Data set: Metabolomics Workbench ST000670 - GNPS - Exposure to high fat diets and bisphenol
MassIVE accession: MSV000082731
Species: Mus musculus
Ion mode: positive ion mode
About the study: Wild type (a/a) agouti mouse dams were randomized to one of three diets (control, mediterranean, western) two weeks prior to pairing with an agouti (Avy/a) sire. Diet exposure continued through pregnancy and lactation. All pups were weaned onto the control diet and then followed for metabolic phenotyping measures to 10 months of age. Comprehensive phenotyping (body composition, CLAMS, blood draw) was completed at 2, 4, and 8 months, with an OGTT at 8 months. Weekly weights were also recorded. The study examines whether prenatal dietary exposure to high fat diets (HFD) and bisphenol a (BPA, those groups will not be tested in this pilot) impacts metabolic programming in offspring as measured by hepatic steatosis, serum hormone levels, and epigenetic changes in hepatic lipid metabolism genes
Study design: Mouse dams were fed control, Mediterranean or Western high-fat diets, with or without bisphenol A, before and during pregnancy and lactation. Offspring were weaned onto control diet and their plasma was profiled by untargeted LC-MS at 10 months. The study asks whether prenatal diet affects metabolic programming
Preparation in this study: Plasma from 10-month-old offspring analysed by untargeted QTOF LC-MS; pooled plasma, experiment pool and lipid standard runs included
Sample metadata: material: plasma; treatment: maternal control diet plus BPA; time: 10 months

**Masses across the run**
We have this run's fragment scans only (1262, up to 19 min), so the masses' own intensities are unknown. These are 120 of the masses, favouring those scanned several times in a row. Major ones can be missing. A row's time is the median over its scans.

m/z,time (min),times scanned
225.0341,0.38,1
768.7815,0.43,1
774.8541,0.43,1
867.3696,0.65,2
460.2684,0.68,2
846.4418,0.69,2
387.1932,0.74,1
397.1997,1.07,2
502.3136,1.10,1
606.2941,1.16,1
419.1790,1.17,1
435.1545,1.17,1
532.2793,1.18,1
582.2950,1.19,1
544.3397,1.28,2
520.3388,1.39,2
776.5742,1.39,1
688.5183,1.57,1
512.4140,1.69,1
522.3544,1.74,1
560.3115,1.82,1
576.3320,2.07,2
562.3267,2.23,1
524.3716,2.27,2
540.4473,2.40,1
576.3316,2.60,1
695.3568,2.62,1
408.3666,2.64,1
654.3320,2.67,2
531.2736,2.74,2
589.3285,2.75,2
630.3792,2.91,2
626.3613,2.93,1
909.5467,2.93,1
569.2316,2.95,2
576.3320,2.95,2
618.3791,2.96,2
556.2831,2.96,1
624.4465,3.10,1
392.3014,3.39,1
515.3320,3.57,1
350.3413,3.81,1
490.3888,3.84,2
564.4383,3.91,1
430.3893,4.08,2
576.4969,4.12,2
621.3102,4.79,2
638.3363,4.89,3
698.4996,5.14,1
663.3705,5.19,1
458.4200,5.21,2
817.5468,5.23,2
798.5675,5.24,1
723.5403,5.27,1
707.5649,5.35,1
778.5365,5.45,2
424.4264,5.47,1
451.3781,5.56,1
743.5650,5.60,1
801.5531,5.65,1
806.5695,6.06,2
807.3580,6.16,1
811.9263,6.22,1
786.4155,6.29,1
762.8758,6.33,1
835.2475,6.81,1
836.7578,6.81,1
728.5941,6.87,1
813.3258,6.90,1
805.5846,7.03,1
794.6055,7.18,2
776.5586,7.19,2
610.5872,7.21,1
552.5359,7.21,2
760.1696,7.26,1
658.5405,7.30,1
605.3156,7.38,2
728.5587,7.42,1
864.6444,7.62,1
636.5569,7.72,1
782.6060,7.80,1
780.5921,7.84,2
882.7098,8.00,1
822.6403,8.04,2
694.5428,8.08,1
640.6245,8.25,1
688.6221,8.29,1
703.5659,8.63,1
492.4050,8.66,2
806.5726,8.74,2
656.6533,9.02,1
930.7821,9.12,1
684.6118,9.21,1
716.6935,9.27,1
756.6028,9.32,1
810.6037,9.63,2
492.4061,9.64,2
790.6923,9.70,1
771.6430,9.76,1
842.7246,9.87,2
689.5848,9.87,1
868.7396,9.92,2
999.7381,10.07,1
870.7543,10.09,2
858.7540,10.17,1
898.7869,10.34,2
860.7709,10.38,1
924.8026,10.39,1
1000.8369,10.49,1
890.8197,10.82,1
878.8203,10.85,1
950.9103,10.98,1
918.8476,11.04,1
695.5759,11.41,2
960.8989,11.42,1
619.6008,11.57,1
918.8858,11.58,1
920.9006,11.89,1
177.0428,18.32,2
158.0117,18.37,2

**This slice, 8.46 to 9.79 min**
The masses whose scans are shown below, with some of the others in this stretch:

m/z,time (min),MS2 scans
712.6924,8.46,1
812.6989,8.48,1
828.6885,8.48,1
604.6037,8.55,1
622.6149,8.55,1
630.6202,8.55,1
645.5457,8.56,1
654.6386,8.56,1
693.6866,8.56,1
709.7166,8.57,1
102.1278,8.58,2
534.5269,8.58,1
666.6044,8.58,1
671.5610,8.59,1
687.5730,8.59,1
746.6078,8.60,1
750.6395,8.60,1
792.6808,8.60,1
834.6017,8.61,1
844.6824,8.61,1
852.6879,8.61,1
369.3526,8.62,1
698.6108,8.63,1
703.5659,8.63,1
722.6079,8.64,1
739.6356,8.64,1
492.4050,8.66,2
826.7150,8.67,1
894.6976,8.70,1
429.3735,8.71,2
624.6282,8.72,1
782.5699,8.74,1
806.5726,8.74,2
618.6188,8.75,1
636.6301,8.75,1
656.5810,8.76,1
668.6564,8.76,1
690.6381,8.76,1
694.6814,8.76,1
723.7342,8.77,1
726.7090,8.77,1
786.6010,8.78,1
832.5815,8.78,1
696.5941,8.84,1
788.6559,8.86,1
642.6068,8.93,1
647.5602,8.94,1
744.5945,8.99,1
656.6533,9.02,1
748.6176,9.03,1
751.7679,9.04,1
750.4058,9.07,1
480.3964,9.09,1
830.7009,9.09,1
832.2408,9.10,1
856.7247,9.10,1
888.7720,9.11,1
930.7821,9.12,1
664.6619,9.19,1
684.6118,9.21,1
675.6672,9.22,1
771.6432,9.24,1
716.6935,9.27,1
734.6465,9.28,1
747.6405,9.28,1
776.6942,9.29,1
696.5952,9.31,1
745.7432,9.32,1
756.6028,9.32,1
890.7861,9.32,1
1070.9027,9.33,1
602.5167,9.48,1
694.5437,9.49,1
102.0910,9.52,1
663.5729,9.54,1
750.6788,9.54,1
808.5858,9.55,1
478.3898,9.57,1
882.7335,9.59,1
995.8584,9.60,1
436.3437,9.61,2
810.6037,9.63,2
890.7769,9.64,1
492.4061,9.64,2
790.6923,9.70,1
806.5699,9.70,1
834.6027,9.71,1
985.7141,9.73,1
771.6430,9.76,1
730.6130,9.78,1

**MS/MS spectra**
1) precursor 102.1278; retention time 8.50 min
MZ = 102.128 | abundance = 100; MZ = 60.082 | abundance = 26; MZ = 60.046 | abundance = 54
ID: Ion C6H16N+, likely [M+H]+ of C6H15N; structure open.

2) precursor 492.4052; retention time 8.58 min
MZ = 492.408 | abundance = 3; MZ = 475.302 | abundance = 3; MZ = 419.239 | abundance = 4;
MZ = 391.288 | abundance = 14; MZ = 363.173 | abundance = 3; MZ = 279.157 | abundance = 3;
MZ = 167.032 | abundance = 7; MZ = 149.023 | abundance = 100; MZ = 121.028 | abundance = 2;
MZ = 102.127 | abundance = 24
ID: The ion is C30H54NO4+. A better scan would help confirm this.
Assigned peaks:
- m/z 149.023 C8H5O3+
- m/z 492.408 precursor

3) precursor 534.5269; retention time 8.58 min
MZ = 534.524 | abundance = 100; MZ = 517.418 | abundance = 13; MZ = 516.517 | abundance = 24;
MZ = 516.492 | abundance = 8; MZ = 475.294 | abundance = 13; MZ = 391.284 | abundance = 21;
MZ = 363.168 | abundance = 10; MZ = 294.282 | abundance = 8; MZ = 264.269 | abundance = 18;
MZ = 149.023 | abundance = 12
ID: Tentative composition C35H68NO2+. A better scan would help confirm this.

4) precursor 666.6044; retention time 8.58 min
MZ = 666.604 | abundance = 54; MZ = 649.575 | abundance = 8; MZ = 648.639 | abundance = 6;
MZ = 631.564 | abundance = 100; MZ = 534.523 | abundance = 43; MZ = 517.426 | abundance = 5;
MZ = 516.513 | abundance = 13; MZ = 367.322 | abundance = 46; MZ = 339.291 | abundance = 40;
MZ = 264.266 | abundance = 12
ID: The ion is C41H80NO5+. Class: Glycerolipids.
Assigned peaks:
- m/z 339.291 C21H39O3+
- m/z 367.322 C23H43O3+
- m/z 516.513 C35H66NO+
- m/z 534.523 C35H68NO2+
- m/z 631.564 C41H75O4+ (loss of H2O + NH3)
- m/z 649.575 C41H77O5+ (loss of NH3)
- m/z 666.604 precursor

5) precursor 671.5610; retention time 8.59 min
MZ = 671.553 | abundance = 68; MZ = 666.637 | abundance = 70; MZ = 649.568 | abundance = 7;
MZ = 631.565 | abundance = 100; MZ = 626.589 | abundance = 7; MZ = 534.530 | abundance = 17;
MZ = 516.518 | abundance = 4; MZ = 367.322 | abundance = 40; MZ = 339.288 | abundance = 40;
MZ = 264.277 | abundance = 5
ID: Tentative composition C41H76NaO5+.
Assigned peaks:
- m/z 367.322 C23H43O3+
- m/z 671.553 precursor

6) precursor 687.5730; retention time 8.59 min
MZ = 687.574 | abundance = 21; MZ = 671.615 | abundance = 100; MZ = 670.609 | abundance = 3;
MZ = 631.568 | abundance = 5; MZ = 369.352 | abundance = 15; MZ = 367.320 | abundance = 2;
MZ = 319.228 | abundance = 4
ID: Tentative composition C47H75O3+. A better scan would help confirm this. Some main peaks are unassigned, so the spectrum may be mixed.

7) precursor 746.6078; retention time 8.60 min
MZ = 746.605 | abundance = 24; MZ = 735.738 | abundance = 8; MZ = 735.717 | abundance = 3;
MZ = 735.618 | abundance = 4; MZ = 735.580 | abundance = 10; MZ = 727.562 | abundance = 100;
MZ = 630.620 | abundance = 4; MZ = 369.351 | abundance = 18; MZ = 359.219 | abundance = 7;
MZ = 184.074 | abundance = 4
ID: Tentative composition C49H80NO4+. A better scan would help confirm this. Some main peaks are unassigned, so the spectrum may be mixed.

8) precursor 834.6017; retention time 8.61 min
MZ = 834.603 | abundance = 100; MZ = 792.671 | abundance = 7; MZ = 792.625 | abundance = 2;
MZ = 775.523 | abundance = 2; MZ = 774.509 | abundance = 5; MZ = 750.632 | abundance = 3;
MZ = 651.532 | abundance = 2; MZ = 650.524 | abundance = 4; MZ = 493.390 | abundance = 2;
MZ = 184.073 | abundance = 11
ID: Ion C48H85NO8P+, likely [M+H]+ of C48H84NO8P; structure open.
Assigned peaks:
- m/z 184.073 C5H15NO4P+
- m/z 493.390 C30H53O5+
- m/z 775.523 C45H76O8P+ (loss of C3H9N)
- m/z 834.603 precursor

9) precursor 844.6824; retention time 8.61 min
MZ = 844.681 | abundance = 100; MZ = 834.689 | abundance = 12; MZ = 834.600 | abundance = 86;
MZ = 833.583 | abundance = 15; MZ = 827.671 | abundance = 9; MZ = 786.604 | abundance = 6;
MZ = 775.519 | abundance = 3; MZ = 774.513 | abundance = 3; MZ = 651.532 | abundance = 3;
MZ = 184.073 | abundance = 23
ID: Tentative composition C48H95NO8P+.

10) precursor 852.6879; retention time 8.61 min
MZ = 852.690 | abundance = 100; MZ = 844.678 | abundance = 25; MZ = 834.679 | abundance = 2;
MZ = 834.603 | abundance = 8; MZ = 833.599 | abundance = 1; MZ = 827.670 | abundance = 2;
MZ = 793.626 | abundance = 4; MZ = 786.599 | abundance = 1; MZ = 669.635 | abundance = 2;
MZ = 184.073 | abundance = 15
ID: [M+H]+ of PC O-42:4, C50H94NO7P (rule-based lipid annotation). Sum composition; the individual chains are not resolved.
Assigned peaks:
- m/z 184.073 C5H15NO4P+
- m/z 834.679 C50H93NO6P+ (loss of H2O)
- m/z 852.690 precursor

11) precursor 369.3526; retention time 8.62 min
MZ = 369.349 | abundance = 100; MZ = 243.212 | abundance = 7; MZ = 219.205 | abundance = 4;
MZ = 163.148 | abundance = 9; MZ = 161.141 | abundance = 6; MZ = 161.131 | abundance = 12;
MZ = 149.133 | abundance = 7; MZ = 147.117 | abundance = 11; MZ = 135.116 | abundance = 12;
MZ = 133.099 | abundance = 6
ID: The ion is C27H45+. May be an in-source fragment.
Assigned peaks:
- m/z 135.116 C10H15+
- m/z 147.117 C11H15+
- m/z 149.133 C11H17+
- m/z 161.131 C12H17+
- m/z 163.148 C12H19+
- m/z 243.212 C18H27+
- m/z 369.349 precursor

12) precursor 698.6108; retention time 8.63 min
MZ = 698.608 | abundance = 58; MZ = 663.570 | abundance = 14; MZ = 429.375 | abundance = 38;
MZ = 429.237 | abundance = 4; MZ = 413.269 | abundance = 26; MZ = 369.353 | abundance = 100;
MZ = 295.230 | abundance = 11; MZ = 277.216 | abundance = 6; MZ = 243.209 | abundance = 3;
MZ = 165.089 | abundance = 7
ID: Ion C45H80NO4+, likely [M+NH4]+ of C45H76O4; structure open.
Assigned peaks:
- m/z 277.216 C18H29O2+
- m/z 369.353 C27H45+
- m/z 429.375 C29H49O2+
- m/z 663.570 C45H75O3+ (loss of H2O + NH3)
- m/z 698.608 precursor

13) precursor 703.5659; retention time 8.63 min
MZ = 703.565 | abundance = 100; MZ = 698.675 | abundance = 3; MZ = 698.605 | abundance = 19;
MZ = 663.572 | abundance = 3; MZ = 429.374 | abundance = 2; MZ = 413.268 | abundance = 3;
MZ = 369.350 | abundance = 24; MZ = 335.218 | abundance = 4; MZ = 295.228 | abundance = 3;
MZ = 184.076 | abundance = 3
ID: Appears at about the same time as scan 12, and the two masses fit one molecule, C45H76O4, as [M+NH4]+ there and [M+Na]+ here. The ion is then C45H76NaO4+.
Assigned peaks:
- m/z 295.228 C18H31O3+
- m/z 335.218 C18H32NaO4+
- m/z 703.565 precursor

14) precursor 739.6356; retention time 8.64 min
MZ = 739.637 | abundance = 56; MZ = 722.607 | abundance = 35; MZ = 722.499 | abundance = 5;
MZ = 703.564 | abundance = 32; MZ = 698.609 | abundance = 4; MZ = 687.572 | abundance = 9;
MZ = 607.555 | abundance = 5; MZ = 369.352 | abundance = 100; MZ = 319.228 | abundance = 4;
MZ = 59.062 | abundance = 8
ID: The ion is C47H83N2O4+. This ion alone may not settle the call.
Assigned peaks:
- m/z 319.228 C20H31O3+
- m/z 369.352 C27H45+
- m/z 607.555 C41H71N2O+
- m/z 698.609 C45H80NO4+ (loss of C2H3N)
- m/z 722.607 C47H80NO4+ (loss of NH3)
- m/z 739.637 precursor

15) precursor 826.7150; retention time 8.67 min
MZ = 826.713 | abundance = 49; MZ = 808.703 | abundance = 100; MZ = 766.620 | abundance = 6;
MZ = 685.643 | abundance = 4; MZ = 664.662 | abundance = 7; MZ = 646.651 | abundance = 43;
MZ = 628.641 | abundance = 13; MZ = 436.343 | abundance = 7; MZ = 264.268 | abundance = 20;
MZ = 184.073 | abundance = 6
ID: Ion C49H96NO8+, likely [M+H]+ of C49H95NO8; structure open.
Assigned peaks:
- m/z 264.268 C18H34N+
- m/z 436.343 C26H46NO4+
- m/z 628.641 C43H82NO+
- m/z 646.651 C43H84NO2+
- m/z 664.662 C43H86NO3+
- m/z 808.703 C49H94NO7+ (loss of H2O)
- m/z 826.713 precursor

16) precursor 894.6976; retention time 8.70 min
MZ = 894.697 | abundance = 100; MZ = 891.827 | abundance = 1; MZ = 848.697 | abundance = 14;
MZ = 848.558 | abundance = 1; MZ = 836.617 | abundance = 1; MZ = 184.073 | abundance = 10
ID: PC 44:4, C52H96NO8P, [M+H]+; phosphatidylcholine by its class-specific fragments.
Assigned peaks:
- m/z 184.073 C5H15NO4P+
- m/z 836.617 C48H87NO8P+ (loss of C4H10)
- m/z 894.697 precursor

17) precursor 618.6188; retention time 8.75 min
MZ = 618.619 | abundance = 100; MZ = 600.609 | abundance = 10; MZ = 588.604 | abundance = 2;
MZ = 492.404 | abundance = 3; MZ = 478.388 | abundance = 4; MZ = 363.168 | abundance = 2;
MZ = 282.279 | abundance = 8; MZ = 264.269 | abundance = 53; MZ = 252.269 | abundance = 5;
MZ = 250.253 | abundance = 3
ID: The ion is C41H80NO2+.
Assigned peaks:
- m/z 250.253 C17H32N+
- m/z 252.269 C17H34N+
- m/z 264.269 C18H34N+
- m/z 282.279 C18H36NO+
- m/z 600.609 C41H78NO+ (loss of H2O)
- m/z 618.619 precursor

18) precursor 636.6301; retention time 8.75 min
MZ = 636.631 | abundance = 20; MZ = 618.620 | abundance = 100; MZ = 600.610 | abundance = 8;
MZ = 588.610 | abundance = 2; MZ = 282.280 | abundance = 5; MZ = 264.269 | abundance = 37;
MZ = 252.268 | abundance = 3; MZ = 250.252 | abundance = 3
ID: Fragments are those of a ceramide. Mass fits Cer 18:1;O2/23:0, C41H81NO3, as [M+H]+.
Assigned peaks:
- m/z 264.269 C18H34N+
- m/z 282.280 C18H36NO+
- m/z 600.610 C41H78NO+ (loss of 2 H2O)
- m/z 618.620 C41H80NO2+ (loss of H2O)
- m/z 636.631 precursor

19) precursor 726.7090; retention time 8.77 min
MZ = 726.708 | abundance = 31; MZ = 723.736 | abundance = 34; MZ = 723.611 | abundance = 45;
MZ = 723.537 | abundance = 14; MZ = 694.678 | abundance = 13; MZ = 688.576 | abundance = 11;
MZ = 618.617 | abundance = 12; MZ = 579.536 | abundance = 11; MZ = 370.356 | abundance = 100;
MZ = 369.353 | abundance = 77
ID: Level 3: CE 22:0 | C49H88O2 | [M+NH4]+.
Assigned peaks:
- m/z 369.353 C27H45+
- m/z 618.617 C41H80NO2+
- m/z 726.708 precursor

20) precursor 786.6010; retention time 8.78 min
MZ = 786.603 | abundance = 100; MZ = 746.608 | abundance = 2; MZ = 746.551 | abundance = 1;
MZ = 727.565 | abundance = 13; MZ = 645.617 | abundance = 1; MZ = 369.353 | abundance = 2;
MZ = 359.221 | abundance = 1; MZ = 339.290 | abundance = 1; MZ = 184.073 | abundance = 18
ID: Level 3: PC 36:2 | C44H84NO8P | [M+H]+.
Assigned peaks:
- m/z 184.073 C5H15NO4P+
- m/z 339.290 C21H39O3+
- m/z 369.353 C27H45+
- m/z 727.565 C42H80O7P+ (loss of C2H5NO)
- m/z 786.603 precursor

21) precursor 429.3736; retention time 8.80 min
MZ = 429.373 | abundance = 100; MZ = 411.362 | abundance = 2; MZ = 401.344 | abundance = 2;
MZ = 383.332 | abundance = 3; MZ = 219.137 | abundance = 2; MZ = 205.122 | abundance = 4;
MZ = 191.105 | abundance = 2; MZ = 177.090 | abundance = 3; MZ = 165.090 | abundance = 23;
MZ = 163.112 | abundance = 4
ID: The ion is C29H49O2+. Class: Prenol lipids.
Assigned peaks:
- m/z 163.112 C11H15O+
- m/z 165.090 C10H13O2+
- m/z 177.090 C11H13O2+
- m/z 205.122 C13H17O2+
- m/z 219.137 C14H19O2+
- m/z 383.332 C27H43O+ (loss of C2H6O)
- m/z 401.344 C27H45O2+ (loss of C2H4)
- m/z 411.362 C29H47O+ (loss of H2O)
- m/z 429.373 precursor

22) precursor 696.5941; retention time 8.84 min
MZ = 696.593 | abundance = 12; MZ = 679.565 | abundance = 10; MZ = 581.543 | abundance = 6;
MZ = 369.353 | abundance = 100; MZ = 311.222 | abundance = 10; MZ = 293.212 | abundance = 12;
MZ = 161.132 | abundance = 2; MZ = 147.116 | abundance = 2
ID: Ion C45H78NO4+, likely [M+NH4]+ of C45H74O4; structure open. Class: Steroids and steroid derivatives.
Assigned peaks:
- m/z 293.212 C18H29O3+
- m/z 311.222 C18H31O4+
- m/z 369.353 C27H45+
- m/z 679.565 C45H75O4+ (loss of NH3)
- m/z 696.593 precursor

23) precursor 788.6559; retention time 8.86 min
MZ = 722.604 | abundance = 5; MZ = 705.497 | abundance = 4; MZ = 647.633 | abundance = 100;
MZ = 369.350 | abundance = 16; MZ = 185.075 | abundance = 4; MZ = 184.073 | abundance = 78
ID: The ion is C45H91NO7P+.
Assigned peaks:
- m/z 184.073 C5H15NO4P+
- m/z 369.350 C27H45+
- m/z 647.633 C43H83O3+
- m/z 722.604 C40H85NO7P+ (loss of C5H6)

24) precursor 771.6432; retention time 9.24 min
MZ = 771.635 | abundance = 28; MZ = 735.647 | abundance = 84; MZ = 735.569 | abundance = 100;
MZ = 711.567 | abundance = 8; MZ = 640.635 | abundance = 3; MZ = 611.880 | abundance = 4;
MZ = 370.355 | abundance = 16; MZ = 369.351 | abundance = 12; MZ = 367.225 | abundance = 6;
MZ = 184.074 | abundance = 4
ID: Tentative composition C44H88N2O6P+. A better scan would help confirm this. Some main peaks are unassigned, so the spectrum may be mixed.

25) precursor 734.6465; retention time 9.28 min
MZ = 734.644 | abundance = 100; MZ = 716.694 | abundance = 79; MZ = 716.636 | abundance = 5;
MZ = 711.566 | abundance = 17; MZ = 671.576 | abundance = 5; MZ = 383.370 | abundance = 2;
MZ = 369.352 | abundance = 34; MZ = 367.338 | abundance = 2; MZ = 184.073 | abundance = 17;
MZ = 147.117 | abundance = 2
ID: The ion is C49H84NO3+. A better scan would help confirm this.

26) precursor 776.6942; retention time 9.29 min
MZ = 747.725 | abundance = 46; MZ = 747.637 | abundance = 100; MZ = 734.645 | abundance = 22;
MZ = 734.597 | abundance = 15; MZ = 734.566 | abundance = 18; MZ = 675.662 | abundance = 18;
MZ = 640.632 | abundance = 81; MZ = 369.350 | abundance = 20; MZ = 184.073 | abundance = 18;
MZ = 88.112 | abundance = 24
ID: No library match. No confident formula. Mass differences fit C3H6 to 734.645. By mass alone: 88.112 C5H14N+.

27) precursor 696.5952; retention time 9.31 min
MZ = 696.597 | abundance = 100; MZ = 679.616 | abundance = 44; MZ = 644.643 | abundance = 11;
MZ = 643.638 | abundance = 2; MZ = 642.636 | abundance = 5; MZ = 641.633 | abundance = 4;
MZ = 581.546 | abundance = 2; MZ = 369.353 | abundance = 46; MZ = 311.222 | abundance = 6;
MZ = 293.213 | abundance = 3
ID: Ion C45H78NO4+, likely [M+NH4]+ of C45H74O4; structure open.

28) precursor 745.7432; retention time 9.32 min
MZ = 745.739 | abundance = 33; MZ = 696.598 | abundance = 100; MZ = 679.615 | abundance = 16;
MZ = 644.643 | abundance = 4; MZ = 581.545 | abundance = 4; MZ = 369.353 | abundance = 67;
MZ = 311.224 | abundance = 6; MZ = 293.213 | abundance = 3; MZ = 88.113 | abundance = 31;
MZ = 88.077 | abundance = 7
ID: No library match. No confident formula. By mass alone: 88.113 C5H14N+, 88.077 C4H10NO+.

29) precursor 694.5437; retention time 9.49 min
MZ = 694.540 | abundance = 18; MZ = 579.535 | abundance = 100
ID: Tentative composition C37H77NO8P+. A better scan would help confirm this.

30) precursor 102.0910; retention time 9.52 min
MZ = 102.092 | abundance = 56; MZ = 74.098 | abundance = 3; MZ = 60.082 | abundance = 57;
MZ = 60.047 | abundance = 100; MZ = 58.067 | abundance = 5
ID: Tentative composition C5H12NO+.

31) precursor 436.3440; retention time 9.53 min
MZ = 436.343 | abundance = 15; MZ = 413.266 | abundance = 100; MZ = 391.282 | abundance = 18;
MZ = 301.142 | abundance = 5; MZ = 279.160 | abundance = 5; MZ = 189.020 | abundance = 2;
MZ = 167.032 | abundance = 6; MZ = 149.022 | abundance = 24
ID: The ion is C26H46NO4+. A better scan would help confirm this. Some main peaks are unassigned, so the spectrum may be mixed.

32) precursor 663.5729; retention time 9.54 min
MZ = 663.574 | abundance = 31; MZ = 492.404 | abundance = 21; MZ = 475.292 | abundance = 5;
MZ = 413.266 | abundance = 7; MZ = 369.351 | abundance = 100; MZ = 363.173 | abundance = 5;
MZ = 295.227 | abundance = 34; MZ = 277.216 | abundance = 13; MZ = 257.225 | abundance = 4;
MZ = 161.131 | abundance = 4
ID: Ion C45H75O3+, likely [M+H]+ of C45H74O3; structure open.
Possible structures for C45H74O3 [M+H]+ (probability):
- CCCCCc1oc(CCCCCCC(=O)OC2CCC3(C)C(=CCC4C3CCC3(C)C(C(C)CCCC(C)C)CCC43)C2)c(C)c1C: 0.14
- other: 0.86
Assigned peaks:
- m/z 257.225 C19H29+
- m/z 277.216 C18H29O2+
- m/z 295.227 C18H31O3+
- m/z 369.351 C27H45+
- m/z 663.574 precursor

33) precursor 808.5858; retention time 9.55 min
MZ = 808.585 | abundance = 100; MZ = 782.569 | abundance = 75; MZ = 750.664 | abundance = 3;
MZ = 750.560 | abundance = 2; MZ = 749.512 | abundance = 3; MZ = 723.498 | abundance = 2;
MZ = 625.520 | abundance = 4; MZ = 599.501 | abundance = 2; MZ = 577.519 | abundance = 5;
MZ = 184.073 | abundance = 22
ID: The ion is C44H84NNaO8P+.

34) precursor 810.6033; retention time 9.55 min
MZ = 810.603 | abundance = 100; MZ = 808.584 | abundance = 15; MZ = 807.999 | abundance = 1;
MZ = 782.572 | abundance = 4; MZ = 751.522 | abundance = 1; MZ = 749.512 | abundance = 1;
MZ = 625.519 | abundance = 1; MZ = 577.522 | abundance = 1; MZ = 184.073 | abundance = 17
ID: Ion C46H85NO8P+, likely [M+H]+ of C46H84NO8P; structure open.
Assigned peaks:
- m/z 184.073 C5H15NO4P+
- m/z 751.522 C43H76O8P+ (loss of C3H9N)
- m/z 782.572 C44H81NO8P+ (loss of C2H4)
- m/z 810.603 precursor

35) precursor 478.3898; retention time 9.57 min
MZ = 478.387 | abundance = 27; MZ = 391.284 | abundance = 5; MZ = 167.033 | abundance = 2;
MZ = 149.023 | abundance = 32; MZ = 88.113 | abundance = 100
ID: Tentative composition C29H52NO4+. May be an in-source fragment.
Assigned peaks:
- m/z 88.113 C5H14N+
- m/z 149.023 C8H5O3+
- m/z 391.284 C24H39O4+ (loss of C5H13N)
- m/z 478.387 precursor

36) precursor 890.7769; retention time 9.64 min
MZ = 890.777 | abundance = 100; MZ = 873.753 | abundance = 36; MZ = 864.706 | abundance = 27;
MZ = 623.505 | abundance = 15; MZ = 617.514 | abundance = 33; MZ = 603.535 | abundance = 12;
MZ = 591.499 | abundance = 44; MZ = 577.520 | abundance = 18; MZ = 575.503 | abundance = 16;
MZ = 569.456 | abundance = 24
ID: Ion C55H104NO7+, likely [M+NH4]+ of C55H100O7; structure open.
Assigned peaks:
- m/z 575.503 C37H67O4+
- m/z 577.520 C37H69O4+
- m/z 591.499 C37H67O5+
- m/z 603.535 C39H71O4+
- m/z 617.514 C39H69O5+
- m/z 873.753 C55H101O7+ (loss of NH3)
- m/z 890.777 precursor

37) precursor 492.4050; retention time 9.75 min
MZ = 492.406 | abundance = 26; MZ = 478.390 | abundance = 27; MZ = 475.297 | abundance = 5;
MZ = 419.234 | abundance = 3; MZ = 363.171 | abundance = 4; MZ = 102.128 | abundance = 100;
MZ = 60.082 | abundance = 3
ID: Tentative composition C30H54NO4+.
Assigned peaks:
- m/z 102.128 C6H16N+
- m/z 478.390 C29H52NO4+ (loss of CH2)
- m/z 492.406 precursor

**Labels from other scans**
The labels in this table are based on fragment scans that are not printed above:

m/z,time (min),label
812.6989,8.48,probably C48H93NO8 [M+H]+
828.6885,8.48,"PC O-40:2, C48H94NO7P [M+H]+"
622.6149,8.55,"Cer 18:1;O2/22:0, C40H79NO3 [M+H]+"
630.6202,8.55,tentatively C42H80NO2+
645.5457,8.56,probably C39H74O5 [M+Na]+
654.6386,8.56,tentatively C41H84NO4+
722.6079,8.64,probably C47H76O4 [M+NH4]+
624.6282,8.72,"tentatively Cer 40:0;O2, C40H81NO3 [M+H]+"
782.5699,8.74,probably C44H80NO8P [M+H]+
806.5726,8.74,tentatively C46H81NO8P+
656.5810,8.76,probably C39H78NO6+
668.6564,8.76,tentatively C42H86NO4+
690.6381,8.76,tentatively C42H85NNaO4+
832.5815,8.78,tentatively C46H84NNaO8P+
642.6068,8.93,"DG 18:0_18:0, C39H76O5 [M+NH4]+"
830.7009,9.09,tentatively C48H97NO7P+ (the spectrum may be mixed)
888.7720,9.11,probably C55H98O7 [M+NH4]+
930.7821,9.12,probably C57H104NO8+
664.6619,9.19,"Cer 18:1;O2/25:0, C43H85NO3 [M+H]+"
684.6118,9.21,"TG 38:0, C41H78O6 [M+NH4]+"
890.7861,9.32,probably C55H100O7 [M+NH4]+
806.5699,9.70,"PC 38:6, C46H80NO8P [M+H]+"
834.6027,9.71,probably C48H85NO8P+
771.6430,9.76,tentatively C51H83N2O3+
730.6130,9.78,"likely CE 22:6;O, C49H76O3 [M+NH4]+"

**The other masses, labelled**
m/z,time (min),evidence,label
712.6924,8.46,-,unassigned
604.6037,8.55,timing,probably [M+H-H2O]+ of the molecule that gives 622.6149 (Cer 18:1;O2/22:0)
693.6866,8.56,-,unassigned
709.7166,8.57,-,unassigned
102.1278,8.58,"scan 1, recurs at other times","probably C6H15N [M+H]+ (perhaps background, or a peak's tail)"
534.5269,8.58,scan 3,tentatively C35H68NO2+
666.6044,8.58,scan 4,C41H80NO5+
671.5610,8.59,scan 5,tentatively C41H76NaO5+
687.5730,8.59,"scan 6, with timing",probably [M+H-H2O]+ of the molecule that gives 722.6079 (C47H76O4)
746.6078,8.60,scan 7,tentatively C49H80NO4+ (the spectrum may be mixed)
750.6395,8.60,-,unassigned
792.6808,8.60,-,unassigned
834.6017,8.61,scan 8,probably C48H84NO8P [M+H]+
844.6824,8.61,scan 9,tentatively C48H95NO8P+
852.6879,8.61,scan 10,"PC O-42:4, C50H94NO7P [M+H]+"
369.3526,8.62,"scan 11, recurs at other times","C27H45+ (perhaps background, or a peak's tail)"
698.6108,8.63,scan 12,probably C45H76O4 [M+NH4]+
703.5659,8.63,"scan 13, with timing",probably [M+Na]+ of the molecule that gives 698.6108 (C45H76O4)
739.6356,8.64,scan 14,probably C47H83N2O4+
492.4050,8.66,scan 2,probably C30H54NO4+
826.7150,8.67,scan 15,probably C49H95NO8 [M+H]+
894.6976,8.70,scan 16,"PC 44:4, C52H96NO8P [M+H]+"
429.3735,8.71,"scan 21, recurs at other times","C29H49O2+ (perhaps background, or a peak's tail)"
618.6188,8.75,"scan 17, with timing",probably [M+H-H2O]+ of the molecule that gives 636.6301 (Cer 18:1;O2/23:0)
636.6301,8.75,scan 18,"Cer 18:1;O2/23:0, C41H81NO3 [M+H]+"
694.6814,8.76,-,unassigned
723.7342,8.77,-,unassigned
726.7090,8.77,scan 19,"CE 22:0, C49H88O2 [M+NH4]+"
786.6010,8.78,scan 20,"PC 36:2, C44H84NO8P [M+H]+"
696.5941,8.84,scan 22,probably C45H74O4 [M+NH4]+
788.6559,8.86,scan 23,C45H91NO7P+
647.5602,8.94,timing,probably [M+Na]+ of the molecule that gives 642.6068 (DG 18:0_18:0)
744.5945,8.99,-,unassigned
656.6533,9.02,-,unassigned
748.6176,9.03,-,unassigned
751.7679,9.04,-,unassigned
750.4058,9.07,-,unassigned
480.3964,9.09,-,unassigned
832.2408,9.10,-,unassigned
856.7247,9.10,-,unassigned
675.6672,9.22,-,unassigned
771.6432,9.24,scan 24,tentatively C44H88N2O6P+ (the spectrum may be mixed)
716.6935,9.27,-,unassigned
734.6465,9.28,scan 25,probably C49H84NO3+
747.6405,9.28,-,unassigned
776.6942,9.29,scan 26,unassigned
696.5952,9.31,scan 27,probably C45H74O4 [M+NH4]+
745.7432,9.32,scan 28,unassigned
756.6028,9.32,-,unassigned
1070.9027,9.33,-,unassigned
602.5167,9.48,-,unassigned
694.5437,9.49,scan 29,tentatively C37H77NO8P+
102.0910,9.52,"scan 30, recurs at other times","tentatively C5H12NO+ (perhaps background, or a peak's tail)"
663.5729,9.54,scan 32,probably C45H74O3 [M+H]+
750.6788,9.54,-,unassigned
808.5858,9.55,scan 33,probably C44H84NNaO8P+
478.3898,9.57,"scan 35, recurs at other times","tentatively C29H52NO4+ (perhaps background, or a peak's tail)"
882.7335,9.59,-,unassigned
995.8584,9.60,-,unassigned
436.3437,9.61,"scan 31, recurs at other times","probably C26H46NO4+ (the spectrum may be mixed) (perhaps background, or a peak's tail)"
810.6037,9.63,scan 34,probably C46H84NO8P [M+H]+
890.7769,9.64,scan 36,probably C55H100O7 [M+NH4]+
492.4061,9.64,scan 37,tentatively C30H54NO4+
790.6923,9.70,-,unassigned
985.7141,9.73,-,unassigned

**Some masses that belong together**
- At 8.55 min, 2 masses probably come from one molecule, Cer 18:1;O2/22:0 (C40H79NO3): 622.6149 [M+H]+ and 604.6037 [M+H-H2O]+.
- At 8.63 min, 2 masses probably come from one molecule, C45H76O4: 698.6108 [M+NH4]+ and 703.5659 [M+Na]+.
- At 8.64 min, 2 masses probably come from one molecule, C47H76O4: 722.6079 [M+NH4]+ and 687.5730 [M+H-H2O]+.
- At 8.75 min, 2 masses probably come from one molecule, Cer 18:1;O2/23:0 (C41H81NO3): 636.6301 [M+H]+ and 618.6188 [M+H-H2O]+.
- At 8.93 min, 2 masses probably come from one molecule, DG 18:0_18:0 (C39H76O5): 642.6068 [M+NH4]+ and 647.5602 [M+Na]+.